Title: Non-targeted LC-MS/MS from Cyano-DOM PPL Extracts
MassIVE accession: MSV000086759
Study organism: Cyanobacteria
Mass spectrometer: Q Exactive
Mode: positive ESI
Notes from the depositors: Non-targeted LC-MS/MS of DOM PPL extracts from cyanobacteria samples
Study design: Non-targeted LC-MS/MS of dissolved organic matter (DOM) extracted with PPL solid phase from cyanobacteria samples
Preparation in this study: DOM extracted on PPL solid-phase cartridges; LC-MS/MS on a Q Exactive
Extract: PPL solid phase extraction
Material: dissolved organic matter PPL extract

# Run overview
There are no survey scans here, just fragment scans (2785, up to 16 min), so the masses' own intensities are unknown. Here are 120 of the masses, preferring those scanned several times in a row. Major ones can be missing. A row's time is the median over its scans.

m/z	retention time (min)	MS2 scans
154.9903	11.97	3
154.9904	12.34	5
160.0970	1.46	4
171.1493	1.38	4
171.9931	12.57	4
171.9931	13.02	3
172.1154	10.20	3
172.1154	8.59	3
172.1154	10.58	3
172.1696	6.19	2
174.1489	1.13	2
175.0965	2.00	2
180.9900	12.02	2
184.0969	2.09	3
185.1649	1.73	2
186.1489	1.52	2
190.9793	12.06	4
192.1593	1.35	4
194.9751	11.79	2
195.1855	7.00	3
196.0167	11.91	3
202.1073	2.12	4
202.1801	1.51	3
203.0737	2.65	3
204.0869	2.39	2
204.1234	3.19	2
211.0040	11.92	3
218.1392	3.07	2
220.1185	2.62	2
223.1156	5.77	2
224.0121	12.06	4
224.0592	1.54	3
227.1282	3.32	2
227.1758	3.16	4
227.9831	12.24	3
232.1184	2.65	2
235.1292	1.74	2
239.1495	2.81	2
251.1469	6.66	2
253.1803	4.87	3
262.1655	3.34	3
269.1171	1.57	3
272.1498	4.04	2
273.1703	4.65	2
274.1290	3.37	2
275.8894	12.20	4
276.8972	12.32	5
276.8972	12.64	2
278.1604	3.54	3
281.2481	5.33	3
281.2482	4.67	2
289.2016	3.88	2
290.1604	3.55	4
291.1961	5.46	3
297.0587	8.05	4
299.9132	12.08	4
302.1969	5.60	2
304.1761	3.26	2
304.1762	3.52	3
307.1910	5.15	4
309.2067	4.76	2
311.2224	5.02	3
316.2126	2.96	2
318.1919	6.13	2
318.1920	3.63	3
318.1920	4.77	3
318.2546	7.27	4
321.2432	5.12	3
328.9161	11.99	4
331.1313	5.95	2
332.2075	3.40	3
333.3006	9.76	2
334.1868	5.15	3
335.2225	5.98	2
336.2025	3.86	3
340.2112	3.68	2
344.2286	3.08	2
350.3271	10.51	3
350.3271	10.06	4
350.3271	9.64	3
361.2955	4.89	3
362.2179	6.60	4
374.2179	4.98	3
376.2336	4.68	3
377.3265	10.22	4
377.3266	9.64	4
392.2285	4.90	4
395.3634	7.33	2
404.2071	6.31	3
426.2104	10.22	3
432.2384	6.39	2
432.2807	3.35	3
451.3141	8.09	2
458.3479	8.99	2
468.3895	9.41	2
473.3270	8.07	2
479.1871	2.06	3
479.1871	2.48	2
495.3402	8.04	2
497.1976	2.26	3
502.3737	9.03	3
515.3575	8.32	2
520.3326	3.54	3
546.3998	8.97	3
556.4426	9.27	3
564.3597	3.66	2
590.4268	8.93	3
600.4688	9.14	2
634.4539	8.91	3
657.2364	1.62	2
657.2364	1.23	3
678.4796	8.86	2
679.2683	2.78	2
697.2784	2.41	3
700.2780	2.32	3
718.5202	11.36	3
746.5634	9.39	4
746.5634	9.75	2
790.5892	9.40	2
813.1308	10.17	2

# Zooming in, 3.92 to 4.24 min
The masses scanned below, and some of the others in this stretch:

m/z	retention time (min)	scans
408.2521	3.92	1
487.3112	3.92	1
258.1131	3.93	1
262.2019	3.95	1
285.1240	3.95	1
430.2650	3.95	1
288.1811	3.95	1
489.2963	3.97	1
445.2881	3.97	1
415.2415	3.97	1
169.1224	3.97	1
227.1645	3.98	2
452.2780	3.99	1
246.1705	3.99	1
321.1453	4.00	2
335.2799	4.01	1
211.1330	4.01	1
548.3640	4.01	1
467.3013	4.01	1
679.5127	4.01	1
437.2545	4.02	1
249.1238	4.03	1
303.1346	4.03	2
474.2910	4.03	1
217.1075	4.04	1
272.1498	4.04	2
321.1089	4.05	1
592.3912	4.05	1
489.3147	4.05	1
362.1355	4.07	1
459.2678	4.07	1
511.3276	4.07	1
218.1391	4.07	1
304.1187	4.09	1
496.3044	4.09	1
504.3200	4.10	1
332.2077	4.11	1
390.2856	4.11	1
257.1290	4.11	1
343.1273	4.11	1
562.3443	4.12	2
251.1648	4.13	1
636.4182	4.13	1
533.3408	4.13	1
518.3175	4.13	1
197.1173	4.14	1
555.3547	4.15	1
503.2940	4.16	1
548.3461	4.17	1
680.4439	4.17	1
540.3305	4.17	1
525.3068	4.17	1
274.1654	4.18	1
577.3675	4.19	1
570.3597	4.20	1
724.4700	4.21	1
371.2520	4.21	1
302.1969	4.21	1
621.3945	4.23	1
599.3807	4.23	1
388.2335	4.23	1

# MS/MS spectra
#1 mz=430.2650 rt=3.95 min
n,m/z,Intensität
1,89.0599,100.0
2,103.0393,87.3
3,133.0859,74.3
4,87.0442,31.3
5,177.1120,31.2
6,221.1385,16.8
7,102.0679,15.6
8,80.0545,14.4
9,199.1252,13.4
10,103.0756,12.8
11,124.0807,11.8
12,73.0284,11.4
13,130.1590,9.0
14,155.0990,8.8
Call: Likely formula C18H36O10 ([M+NH4]+, ion C18H40NO10+).
Annotated peaks: 221.1385 C10H21O5+; 177.1120 C8H17O4+; 133.0859 C6H13O3+; 103.0756 C5H11O2+; 103.0393 C4H7O3+; 89.0599 C4H9O2+; 87.0442 C4H7O2+; 73.0284 C3H5O2+
Candidates for C18H36O10 [M+NH4]+, with the chance of each: CCOC(=O)COCCOCCOCCOCCOCCOCCOCCO 0.06; COC(=O)CCOCCOCCOCCOCCOCCOCCOCCO 0.06; not listed 0.88

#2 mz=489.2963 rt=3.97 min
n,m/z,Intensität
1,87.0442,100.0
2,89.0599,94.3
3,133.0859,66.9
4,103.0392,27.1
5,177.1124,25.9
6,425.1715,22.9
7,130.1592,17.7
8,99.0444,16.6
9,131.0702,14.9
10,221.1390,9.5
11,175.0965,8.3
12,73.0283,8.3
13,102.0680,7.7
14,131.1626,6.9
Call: Candidate ion formulas, none certain: C27H41N2O6+ 0.29. Fragments with one fitting formula: 130.1592 C8H20N+, 103.0392 C4H7O3+, 99.0444 C5H7O2+, 89.0599 C4H9O2+, 87.0442 C4H7O2+, 73.0283 C3H5O2+. Commonly read as 89.0599 (polyethylene glycol unit), though other structures fit.

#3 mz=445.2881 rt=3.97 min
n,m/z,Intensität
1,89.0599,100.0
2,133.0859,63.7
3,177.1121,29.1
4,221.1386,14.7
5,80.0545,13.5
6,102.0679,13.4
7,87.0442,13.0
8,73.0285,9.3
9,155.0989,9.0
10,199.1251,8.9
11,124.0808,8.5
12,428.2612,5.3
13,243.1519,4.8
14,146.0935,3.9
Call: Fragments with one fitting formula: 89.0599 C4H9O2+, 87.0442 C4H7O2+, 73.0285 C3H5O2+. Commonly read as 89.0599 (polyethylene glycol unit), though other structures fit.

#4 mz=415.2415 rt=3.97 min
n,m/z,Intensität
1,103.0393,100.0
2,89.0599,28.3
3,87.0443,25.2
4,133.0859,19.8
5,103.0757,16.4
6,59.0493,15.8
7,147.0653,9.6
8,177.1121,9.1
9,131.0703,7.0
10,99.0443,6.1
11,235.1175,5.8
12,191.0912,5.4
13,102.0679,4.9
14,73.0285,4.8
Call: Fragments with one fitting formula: 103.0757 C5H11O2+, 103.0393 C4H7O3+, 99.0443 C5H7O2+, 89.0599 C4H9O2+, 87.0443 C4H7O2+, 59.0493 C3H7O+. Commonly read as 89.0599 (polyethylene glycol unit), though other structures fit.

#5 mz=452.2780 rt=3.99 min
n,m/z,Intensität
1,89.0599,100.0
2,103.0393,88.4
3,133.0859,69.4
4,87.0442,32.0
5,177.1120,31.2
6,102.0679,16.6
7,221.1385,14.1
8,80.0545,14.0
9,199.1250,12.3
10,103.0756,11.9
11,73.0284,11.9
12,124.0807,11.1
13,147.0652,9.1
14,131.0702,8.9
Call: Candidate ion formulas, none certain: C21H43NO7P+ 0.71. The first would be C21H42NO7P as [M+H]+. Assuming C21H43NO7P+: fragment formulas: 177.1120 C8H17O4+, 147.0652 C6H11O4+, 133.0859 C6H13O3+, 131.0702 C6H11O3+, 103.0756 C5H11O2+, 103.0393 C4H7O3+, 89.0599 C4H9O2+, 87.0442 C4H7O2+, 73.0284 C3H5O2+.

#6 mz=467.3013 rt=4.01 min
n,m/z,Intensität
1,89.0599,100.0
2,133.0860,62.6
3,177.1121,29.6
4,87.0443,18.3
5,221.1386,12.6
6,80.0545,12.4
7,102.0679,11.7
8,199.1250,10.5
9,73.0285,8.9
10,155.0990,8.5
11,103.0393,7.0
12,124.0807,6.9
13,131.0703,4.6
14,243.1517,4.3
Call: Fragments with one fitting formula: 103.0393 C4H7O3+, 89.0599 C4H9O2+, 87.0443 C4H7O2+, 73.0285 C3H5O2+. Commonly read as 89.0599 (polyethylene glycol unit), though other structures fit.

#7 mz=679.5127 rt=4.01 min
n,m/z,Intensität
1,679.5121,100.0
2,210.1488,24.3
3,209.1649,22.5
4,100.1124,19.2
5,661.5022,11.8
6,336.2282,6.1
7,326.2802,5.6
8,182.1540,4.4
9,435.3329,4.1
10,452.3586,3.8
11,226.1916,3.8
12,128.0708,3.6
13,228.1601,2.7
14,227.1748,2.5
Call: Tentatively O=C1CCCCC(=O)NCCCCCCNC(=O)CCCCC(=O)NCCCCCCNC(=O)CCCCC(=O)NCCCCCCN1 or a related isomer (C36H66N6O6, [M+H]+). Likely class: Lactams.
Annotated peaks: 679.5121 C36H67N6O6+ precursor; 661.5022 C36H65N6O5+ loss of H2O; 452.3586 C24H46N5O3+; 435.3329 C24H43N4O3+; 336.2282 C18H30N3O3+; 326.2802 C18H36N3O2+; 228.1601 C12H22NO3+; 227.1748 C12H23N2O2+; 226.1916 C12H24N3O+; 210.1488 C12H20NO2+; 209.1649 C12H21N2O+; 182.1540 C11H20NO+; 128.0708 C6H10NO2+; 100.1124 C6H14N+
Candidates for C36H66N6O6 [M+H]+, with the chance of each: O=C1CCCCC(=O)NCCCCCCNC(=O)CCCCC(=O)NCCCCCCNC(=O)CCCCC(=O)NCCCCCCN1 0.35; not listed 0.65

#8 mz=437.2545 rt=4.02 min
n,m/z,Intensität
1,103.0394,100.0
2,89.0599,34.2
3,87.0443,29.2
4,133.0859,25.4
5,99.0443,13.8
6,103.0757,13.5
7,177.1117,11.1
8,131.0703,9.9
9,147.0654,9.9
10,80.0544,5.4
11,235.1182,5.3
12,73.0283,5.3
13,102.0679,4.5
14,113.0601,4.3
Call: Best ion formula, uncertain: C24H37O7+. This spectrum alone may not be enough to confirm it.
Annotated peaks: 235.1182 C10H19O6+; 147.0654 C6H11O4+; 131.0703 C6H11O3+; 113.0601 C6H9O2+; 103.0757 C5H11O2+; 103.0394 C4H7O3+; 99.0443 C5H7O2+; 87.0443 C4H7O2+; 73.0283 C3H5O2+

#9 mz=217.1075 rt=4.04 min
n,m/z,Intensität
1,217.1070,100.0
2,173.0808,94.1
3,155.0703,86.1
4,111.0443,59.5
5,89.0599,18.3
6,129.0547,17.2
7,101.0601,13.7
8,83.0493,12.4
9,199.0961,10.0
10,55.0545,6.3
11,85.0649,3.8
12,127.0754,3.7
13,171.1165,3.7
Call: Tentatively Lactone G (AA-DEG), O=C1CCCCC(=O)OCCOCCO1 or a related isomer (C10H16O5, [M+H]+).
Annotated peaks: 217.1070 C10H17O5+ precursor; 199.0961 C10H15O4+ loss of H2O; 173.0808 C8H13O4+ loss of C2H4O; 155.0703 C8H11O3+ loss of C2H6O2; 129.0547 C6H9O3+ loss of C4H8O2; 111.0443 C6H7O2+ loss of C4H10O3; 101.0601 C5H9O2+ loss of C5H8O3; 89.0599 C4H9O2+ loss of C6H8O3; 83.0493 C5H7O+ loss of C5H10O4; 55.0545 C4H7+ loss of C6H10O5
Candidates for C10H16O5 [M+H]+, with the chance of each: Lactone G (AA-DEG), O=C1CCCCC(=O)OCCOCCO1 0.31; not listed 0.69

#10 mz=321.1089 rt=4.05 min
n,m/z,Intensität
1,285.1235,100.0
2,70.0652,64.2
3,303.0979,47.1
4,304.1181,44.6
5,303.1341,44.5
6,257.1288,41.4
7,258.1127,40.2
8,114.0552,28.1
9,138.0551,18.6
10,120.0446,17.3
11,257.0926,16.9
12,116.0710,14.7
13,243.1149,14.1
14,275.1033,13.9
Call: Likely formula C15H16N2O6 ([M+H]+, ion C15H17N2O6+).

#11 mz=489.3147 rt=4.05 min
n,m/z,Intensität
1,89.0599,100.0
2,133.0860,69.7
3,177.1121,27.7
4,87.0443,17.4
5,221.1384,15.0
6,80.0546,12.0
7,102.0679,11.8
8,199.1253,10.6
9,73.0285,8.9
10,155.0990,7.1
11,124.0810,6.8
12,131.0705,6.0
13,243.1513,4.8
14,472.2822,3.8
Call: Fragments with one fitting formula: 131.0705 C6H11O3+, 89.0599 C4H9O2+, 87.0443 C4H7O2+, 73.0285 C3H5O2+. Commonly read as 89.0599 (polyethylene glycol unit), though other structures fit.

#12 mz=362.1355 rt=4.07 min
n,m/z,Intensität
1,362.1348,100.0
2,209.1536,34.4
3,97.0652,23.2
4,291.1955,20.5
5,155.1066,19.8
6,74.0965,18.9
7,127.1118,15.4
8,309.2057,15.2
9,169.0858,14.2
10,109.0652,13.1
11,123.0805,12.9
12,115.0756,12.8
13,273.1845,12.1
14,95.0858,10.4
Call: Composition C17H20N3O6+; not identified further. This ion alone may not settle the call.
Annotated peaks: 362.1348 C17H20N3O6+ precursor; 169.0858 C9H13O3+ loss of C8H7N3O3; 155.1066 C9H15O2+; 127.1118 C8H15O+; 123.0805 C8H11O+; 115.0756 C6H11O2+; 109.0652 C7H9O+; 97.0652 C6H9O+; 95.0858 C7H11+; 74.0965 C4H12N+

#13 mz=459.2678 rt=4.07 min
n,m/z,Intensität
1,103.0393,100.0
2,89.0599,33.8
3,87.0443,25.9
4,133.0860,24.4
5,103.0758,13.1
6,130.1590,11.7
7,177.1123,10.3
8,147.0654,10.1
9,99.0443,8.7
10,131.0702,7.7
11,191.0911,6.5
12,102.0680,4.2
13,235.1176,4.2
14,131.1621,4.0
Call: Fragments with one fitting formula: 130.1590 C8H20N+, 103.0758 C5H11O2+, 103.0393 C4H7O3+, 99.0443 C5H7O2+, 89.0599 C4H9O2+, 87.0443 C4H7O2+. Commonly read as 89.0599 (polyethylene glycol unit), though other structures fit.

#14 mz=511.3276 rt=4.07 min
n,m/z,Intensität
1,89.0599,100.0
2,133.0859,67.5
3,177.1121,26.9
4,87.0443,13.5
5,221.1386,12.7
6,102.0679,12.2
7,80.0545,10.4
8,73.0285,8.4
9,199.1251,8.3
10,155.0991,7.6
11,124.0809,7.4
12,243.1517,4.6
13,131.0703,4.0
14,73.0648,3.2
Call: Fragments with one fitting formula: 89.0599 C4H9O2+, 87.0443 C4H7O2+, 73.0285 C3H5O2+. Commonly read as 89.0599 (polyethylene glycol unit), though other structures fit.

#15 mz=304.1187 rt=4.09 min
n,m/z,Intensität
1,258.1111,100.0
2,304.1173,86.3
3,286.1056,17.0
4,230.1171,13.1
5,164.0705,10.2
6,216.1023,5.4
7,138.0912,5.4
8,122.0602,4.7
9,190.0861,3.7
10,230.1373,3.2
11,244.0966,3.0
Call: Likely formula C16H17NO5 ([M+H]+, ion C16H18NO5+).

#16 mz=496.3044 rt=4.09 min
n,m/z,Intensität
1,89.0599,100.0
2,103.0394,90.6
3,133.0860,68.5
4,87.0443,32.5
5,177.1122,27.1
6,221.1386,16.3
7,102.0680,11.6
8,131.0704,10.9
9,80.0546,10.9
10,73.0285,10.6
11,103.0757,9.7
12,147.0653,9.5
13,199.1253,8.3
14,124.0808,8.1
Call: Candidate ion formulas, none certain: C23H47NO8P+ 0.81. The first would be C23H46NO8P as [M+H]+. Assuming C23H47NO8P+: fragments: 221.1386 C10H21O5+, 177.1122 C8H17O4+, 147.0653 C6H11O4+, 133.0860 C6H13O3+, 131.0704 C6H11O3+, 103.0757 C5H11O2+, 103.0394 C4H7O3+, 89.0599 C4H9O2+, 87.0443 C4H7O2+, 73.0285 C3H5O2+.

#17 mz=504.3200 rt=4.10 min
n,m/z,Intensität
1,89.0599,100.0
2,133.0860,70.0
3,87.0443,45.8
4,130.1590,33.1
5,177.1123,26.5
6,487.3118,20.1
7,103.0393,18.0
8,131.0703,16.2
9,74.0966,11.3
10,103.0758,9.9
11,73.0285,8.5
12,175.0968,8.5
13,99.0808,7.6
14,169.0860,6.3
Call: Candidate ion formulas, none certain: C25H46NO9+ 0.17. Fragments with one fitting formula: 130.1590 C8H20N+, 103.0758 C5H11O2+, 103.0393 C4H7O3+, 99.0808 C6H11O+, 89.0599 C4H9O2+, 87.0443 C4H7O2+, 74.0966 C4H12N+, 73.0285 C3H5O2+. Commonly read as 89.0599 (polyethylene glycol unit), though other structures fit.

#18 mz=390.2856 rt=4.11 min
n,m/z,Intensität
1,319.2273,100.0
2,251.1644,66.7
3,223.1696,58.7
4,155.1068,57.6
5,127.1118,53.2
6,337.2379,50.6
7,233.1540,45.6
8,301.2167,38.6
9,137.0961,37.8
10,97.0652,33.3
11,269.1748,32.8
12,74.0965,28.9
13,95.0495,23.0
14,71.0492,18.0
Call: Best ion formula, uncertain: C20H40NO6+. This scan alone may not settle the call.
Annotated peaks: 337.2379 C20H33O4+ loss of 2 H2O + NH3; 319.2273 C20H31O3+; 301.2167 C20H29O2+; 155.1068 C9H15O2+; 137.0961 C9H13O+; 127.1118 C8H15O+; 97.0652 C6H9O+; 95.0495 C6H7O+; 71.0492 C4H7O+

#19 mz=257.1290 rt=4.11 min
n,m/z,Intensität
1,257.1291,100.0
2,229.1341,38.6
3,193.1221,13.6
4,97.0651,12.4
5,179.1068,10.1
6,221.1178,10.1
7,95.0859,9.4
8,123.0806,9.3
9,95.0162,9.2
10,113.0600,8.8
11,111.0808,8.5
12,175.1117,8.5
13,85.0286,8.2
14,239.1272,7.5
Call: Candidate ion formulas, none certain: C15H17N2O2+ 0.52. The first would be C15H16N2O2 as [M+H]+. Assuming C15H17N2O2+: fragment formulas: 229.1341 C14H17N2O+, 179.1068 C11H15O2+, 175.1117 C12H15O+, 123.0806 C8H11O+, 113.0600 C6H9O2+, 111.0808 C7H11O+, 97.0651 C6H9O+, 95.0859 C7H11+, 85.0286 C4H5O2+. Mass differences fit CO to 229.1341.

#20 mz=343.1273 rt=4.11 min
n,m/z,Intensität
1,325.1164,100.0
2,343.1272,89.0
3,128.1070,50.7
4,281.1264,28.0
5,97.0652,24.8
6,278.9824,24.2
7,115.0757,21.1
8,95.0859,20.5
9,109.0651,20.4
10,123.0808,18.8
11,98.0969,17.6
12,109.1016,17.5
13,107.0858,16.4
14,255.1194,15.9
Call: Composition C16H20N2NaO5+; not identified further. This ion alone may not settle the call.
Annotated peaks: 343.1272 C16H20N2NaO5+ precursor; 325.1164 C16H18N2NaO4+ loss of H2O; 281.1264 C15H18N2NaO2+ loss of CH2O3; 128.1070 C7H14NO+; 123.0808 C8H11O+; 115.0757 C6H11O2+; 109.1016 C8H13+; 109.0651 C7H9O+; 107.0858 C8H11+; 98.0969 C6H12N+; 97.0652 C6H9O+; 95.0859 C7H11+

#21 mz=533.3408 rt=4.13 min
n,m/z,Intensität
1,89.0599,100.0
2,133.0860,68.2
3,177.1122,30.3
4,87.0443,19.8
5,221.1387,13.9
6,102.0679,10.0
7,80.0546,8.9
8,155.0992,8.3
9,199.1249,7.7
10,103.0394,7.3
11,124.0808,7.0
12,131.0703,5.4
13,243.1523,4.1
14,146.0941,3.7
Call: Fragments with one fitting formula: 103.0394 C4H7O3+, 89.0599 C4H9O2+, 87.0443 C4H7O2+. Commonly read as 89.0599 (polyethylene glycol unit), though other structures fit.

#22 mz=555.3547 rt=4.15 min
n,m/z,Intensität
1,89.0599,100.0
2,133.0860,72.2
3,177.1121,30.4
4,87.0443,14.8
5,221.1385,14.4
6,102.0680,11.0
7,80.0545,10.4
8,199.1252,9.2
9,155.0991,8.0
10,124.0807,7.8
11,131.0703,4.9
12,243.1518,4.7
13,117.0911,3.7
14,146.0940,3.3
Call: Fragments with one fitting formula: 89.0599 C4H9O2+, 87.0443 C4H7O2+. Commonly read as 89.0599 (polyethylene glycol unit), though other structures fit.

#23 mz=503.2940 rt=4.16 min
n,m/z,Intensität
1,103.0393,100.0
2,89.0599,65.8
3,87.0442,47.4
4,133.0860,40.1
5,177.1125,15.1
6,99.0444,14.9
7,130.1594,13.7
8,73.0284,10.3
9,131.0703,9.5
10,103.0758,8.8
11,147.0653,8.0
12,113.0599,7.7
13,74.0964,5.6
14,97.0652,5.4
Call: Fragments with one fitting formula: 130.1594 C8H20N+, 113.0599 C6H9O2+, 103.0758 C5H11O2+, 103.0393 C4H7O3+, 99.0444 C5H7O2+, 97.0652 C6H9O+, 89.0599 C4H9O2+, 87.0442 C4H7O2+, 74.0964 C4H12N+, 73.0284 C3H5O2+. Commonly read as 89.0599 (polyethylene glycol unit), though other structures fit.

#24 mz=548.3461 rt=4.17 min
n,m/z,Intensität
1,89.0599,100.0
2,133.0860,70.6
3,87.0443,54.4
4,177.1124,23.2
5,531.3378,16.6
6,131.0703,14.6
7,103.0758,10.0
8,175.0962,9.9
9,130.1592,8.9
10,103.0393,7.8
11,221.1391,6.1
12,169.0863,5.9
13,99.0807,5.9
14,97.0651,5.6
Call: Candidate ion formulas, none certain: C27H50NO10+ 0.23. Fragments with one fitting formula: 130.1592 C8H20N+, 103.0758 C5H11O2+, 103.0393 C4H7O3+, 99.0807 C6H11O+, 97.0651 C6H9O+, 89.0599 C4H9O2+, 87.0443 C4H7O2+. Commonly read as 89.0599 (polyethylene glycol unit), though other structures fit.

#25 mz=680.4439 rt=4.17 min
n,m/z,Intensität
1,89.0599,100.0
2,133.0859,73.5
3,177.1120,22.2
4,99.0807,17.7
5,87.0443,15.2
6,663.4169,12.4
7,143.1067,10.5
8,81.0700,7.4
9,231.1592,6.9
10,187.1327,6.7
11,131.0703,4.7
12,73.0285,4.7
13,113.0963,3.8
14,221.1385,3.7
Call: Tentatively OCCOCCOCCOCCOCCOCCOCCCCOCCOCCOCCOCCOCCOCCOCCO or a related isomer (C30H62O15, [M+NH4]+). Likely class: Organooxygen compounds.
Annotated peaks: 663.4169 C30H63O15+ loss of NH3; 231.1592 C12H23O4+; 187.1327 C10H19O3+; 177.1120 C8H17O4+; 143.1067 C8H15O2+; 133.0859 C6H13O3+; 131.0703 C6H11O3+; 99.0807 C6H11O+; 89.0599 C4H9O2+; 87.0443 C4H7O2+; 81.0700 C6H9+; 73.0285 C3H5O2+

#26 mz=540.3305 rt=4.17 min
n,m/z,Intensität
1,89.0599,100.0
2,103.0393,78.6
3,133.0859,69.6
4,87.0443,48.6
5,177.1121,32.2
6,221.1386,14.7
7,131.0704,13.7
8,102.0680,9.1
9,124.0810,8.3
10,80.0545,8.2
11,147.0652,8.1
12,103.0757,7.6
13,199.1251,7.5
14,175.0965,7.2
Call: Candidate ion formulas, none certain: C25H51NO9P+ 0.74. The first would be C25H50NO9P as [M+H]+. Assuming C25H51NO9P+: assigned product ions: 221.1386 C10H21O5+, 177.1121 C8H17O4+, 175.0965 C8H15O4+, 147.0652 C6H11O4+, 133.0859 C6H13O3+, 131.0704 C6H11O3+, 103.0757 C5H11O2+, 103.0393 C4H7O3+, 89.0599 C4H9O2+, 87.0443 C4H7O2+.

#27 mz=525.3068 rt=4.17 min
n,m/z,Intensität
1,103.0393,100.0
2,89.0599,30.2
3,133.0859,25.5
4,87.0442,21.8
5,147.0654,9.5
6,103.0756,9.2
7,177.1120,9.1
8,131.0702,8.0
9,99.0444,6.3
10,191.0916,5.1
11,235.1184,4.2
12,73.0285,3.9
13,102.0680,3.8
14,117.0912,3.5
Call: Candidate ion formulas, none certain: C28H45O9+ 0.81. Assuming C28H45O9+: assigned product ions: 235.1184 C10H19O6+, 191.0916 C8H15O5+, 177.1120 C8H17O4+, 147.0654 C6H11O4+, 133.0859 C6H13O3+, 131.0702 C6H11O3+, 103.0756 C5H11O2+, 103.0393 C4H7O3+, 99.0444 C5H7O2+, 89.0599 C4H9O2+, 87.0442 C4H7O2+.

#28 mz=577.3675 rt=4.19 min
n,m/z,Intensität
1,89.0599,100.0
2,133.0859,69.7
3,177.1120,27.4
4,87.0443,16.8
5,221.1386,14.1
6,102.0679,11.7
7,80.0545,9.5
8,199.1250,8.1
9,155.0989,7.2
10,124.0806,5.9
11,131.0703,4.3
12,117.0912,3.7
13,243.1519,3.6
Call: Fragments with one fitting formula: 89.0599 C4H9O2+, 87.0443 C4H7O2+. Commonly read as 89.0599 (polyethylene glycol unit), though other structures fit.

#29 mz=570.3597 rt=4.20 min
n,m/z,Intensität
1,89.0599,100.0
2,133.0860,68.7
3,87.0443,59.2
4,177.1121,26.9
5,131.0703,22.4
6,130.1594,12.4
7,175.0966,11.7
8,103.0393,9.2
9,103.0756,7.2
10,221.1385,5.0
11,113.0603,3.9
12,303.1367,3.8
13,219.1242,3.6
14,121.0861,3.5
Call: Fragments with one fitting formula: 130.1594 C8H20N+, 103.0756 C5H11O2+, 103.0393 C4H7O3+, 89.0599 C4H9O2+, 87.0443 C4H7O2+. Commonly read as 89.0599 (polyethylene glycol unit), though other structures fit.

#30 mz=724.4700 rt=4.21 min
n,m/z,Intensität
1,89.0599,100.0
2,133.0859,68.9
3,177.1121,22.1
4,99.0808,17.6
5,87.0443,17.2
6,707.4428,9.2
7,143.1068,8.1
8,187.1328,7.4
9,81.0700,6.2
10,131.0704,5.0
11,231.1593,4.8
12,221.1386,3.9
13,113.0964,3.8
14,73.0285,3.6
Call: Best ion formula, uncertain: C32H70NO16+.
Annotated peaks: 707.4428 C32H67O16+ loss of NH3; 231.1593 C12H23O4+; 187.1328 C10H19O3+; 177.1121 C8H17O4+; 143.1068 C8H15O2+; 133.0859 C6H13O3+; 131.0704 C6H11O3+; 99.0808 C6H11O+; 89.0599 C4H9O2+; 87.0443 C4H7O2+; 81.0700 C6H9+
Candidates for C32H66O16 [M+NH4]+, with the chance of each: OCCOCCOCCOCCOCCOCCOCCOCCCCOCCOCCOCCOCCOCCOCCOCCO (in silico) 0.11; CCOCCOCCOCCOCCOCCOCCOCCOCCOCCOCCOCCOCCOCCOCCOCCO 0.04; not listed 0.85

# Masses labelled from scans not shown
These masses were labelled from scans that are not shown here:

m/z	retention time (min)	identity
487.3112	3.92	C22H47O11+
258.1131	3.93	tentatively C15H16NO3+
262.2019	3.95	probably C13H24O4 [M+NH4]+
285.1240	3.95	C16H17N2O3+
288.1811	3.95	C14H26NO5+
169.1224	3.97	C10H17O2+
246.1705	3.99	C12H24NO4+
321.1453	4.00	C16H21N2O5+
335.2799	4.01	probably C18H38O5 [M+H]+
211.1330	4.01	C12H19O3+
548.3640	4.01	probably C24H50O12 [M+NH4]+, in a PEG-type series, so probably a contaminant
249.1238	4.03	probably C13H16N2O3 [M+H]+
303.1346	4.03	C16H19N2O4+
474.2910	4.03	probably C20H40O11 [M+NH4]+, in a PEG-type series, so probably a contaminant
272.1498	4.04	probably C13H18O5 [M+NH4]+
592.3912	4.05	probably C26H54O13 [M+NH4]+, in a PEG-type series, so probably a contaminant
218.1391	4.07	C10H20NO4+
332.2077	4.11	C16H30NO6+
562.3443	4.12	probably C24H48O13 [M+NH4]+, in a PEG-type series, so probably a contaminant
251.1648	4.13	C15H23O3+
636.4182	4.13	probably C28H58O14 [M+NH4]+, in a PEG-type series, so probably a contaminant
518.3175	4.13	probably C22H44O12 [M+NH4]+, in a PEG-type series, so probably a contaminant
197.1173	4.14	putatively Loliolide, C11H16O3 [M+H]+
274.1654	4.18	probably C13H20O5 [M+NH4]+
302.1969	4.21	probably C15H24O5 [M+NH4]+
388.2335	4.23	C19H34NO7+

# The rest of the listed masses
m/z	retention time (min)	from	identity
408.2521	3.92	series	probably a PEG-type polymer or detergent, one of a series 44.026 Da apart in neutral mass
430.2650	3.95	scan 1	probably C18H36O10 [M+NH4]+, in a PEG-type series, so probably a contaminant
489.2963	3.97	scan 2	unassigned
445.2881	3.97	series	probably a PEG-type polymer or detergent, one of a series 44.026 Da apart in neutral mass
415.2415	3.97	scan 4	unassigned
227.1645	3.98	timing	probably [M+H-H2O]+ of the molecule that gives 262.2019 (C13H24O4)
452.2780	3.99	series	probably a PEG-type polymer or detergent, one of a series 44.026 Da apart in neutral mass
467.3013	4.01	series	probably a PEG-type polymer or detergent, one of a series 44.026 Da apart in neutral mass
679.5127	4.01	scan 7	tentatively O=C1CCCCC(=O)NCCCCCCNC(=O)CCCCC(=O)NCCCCCCNC(=O)CCCCC(=O)NCCCCCCN1 or an isomer, C36H66N6O6 [M+H]+, usually a lab contaminant
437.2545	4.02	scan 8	tentatively C24H37O7+
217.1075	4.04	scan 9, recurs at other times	tentatively Lactone G (AA-DEG) or an isomer, C10H16O5 [M+H]+, usually a lab contaminant (perhaps background, or a peak's tail)
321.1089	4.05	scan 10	probably C15H16N2O6 [M+H]+
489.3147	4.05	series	probably a PEG-type polymer or detergent, one of a series 44.026 Da apart in neutral mass
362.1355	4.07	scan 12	probably C17H20N3O6+
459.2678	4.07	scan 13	unassigned
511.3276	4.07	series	probably a PEG-type polymer or detergent, one of a series 44.026 Da apart in neutral mass
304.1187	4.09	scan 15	probably C16H17NO5 [M+H]+
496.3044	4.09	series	probably a PEG-type polymer or detergent, one of a series 44.026 Da apart in neutral mass
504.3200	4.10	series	probably a PEG-type polymer or detergent, one of a series 44.026 Da apart in neutral mass
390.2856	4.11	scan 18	tentatively C20H40NO6+
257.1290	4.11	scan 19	unassigned
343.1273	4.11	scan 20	probably C16H20N2NaO5+
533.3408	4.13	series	probably a PEG-type polymer or detergent, one of a series 44.026 Da apart in neutral mass
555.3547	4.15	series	probably a PEG-type polymer or detergent, one of a series 44.026 Da apart in neutral mass
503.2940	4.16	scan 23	unassigned
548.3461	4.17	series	probably a PEG-type polymer or detergent, one of a series 44.026 Da apart in neutral mass
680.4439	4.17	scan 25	tentatively OCCOCCOCCOCCOCCOCCOCCCCOCCOCCOCCOCCOCCOCCOCCO or an isomer, C30H62O15 [M+NH4]+, usually a lab contaminant
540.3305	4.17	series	probably a PEG-type polymer or detergent, one of a series 44.026 Da apart in neutral mass
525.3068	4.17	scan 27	unassigned
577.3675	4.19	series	probably a PEG-type polymer or detergent, one of a series 44.026 Da apart in neutral mass
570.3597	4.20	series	probably a PEG-type polymer or detergent, one of a series 44.026 Da apart in neutral mass
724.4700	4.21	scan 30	tentatively C32H70NO16+, in a PEG-type series, so probably a contaminant
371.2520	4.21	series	probably a PEG-type polymer or detergent, one of a series 44.026 Da apart in neutral mass
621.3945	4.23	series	probably a PEG-type polymer or detergent, one of a series 44.026 Da apart in neutral mass
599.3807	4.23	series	probably a PEG-type polymer or detergent, one of a series 44.026 Da apart in neutral mass

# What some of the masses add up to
- At 3.95 min, 2 masses probably come from one molecule, C13H24O4: 262.2019 [M+NH4]+ and 227.1645 [M+H-H2O]+.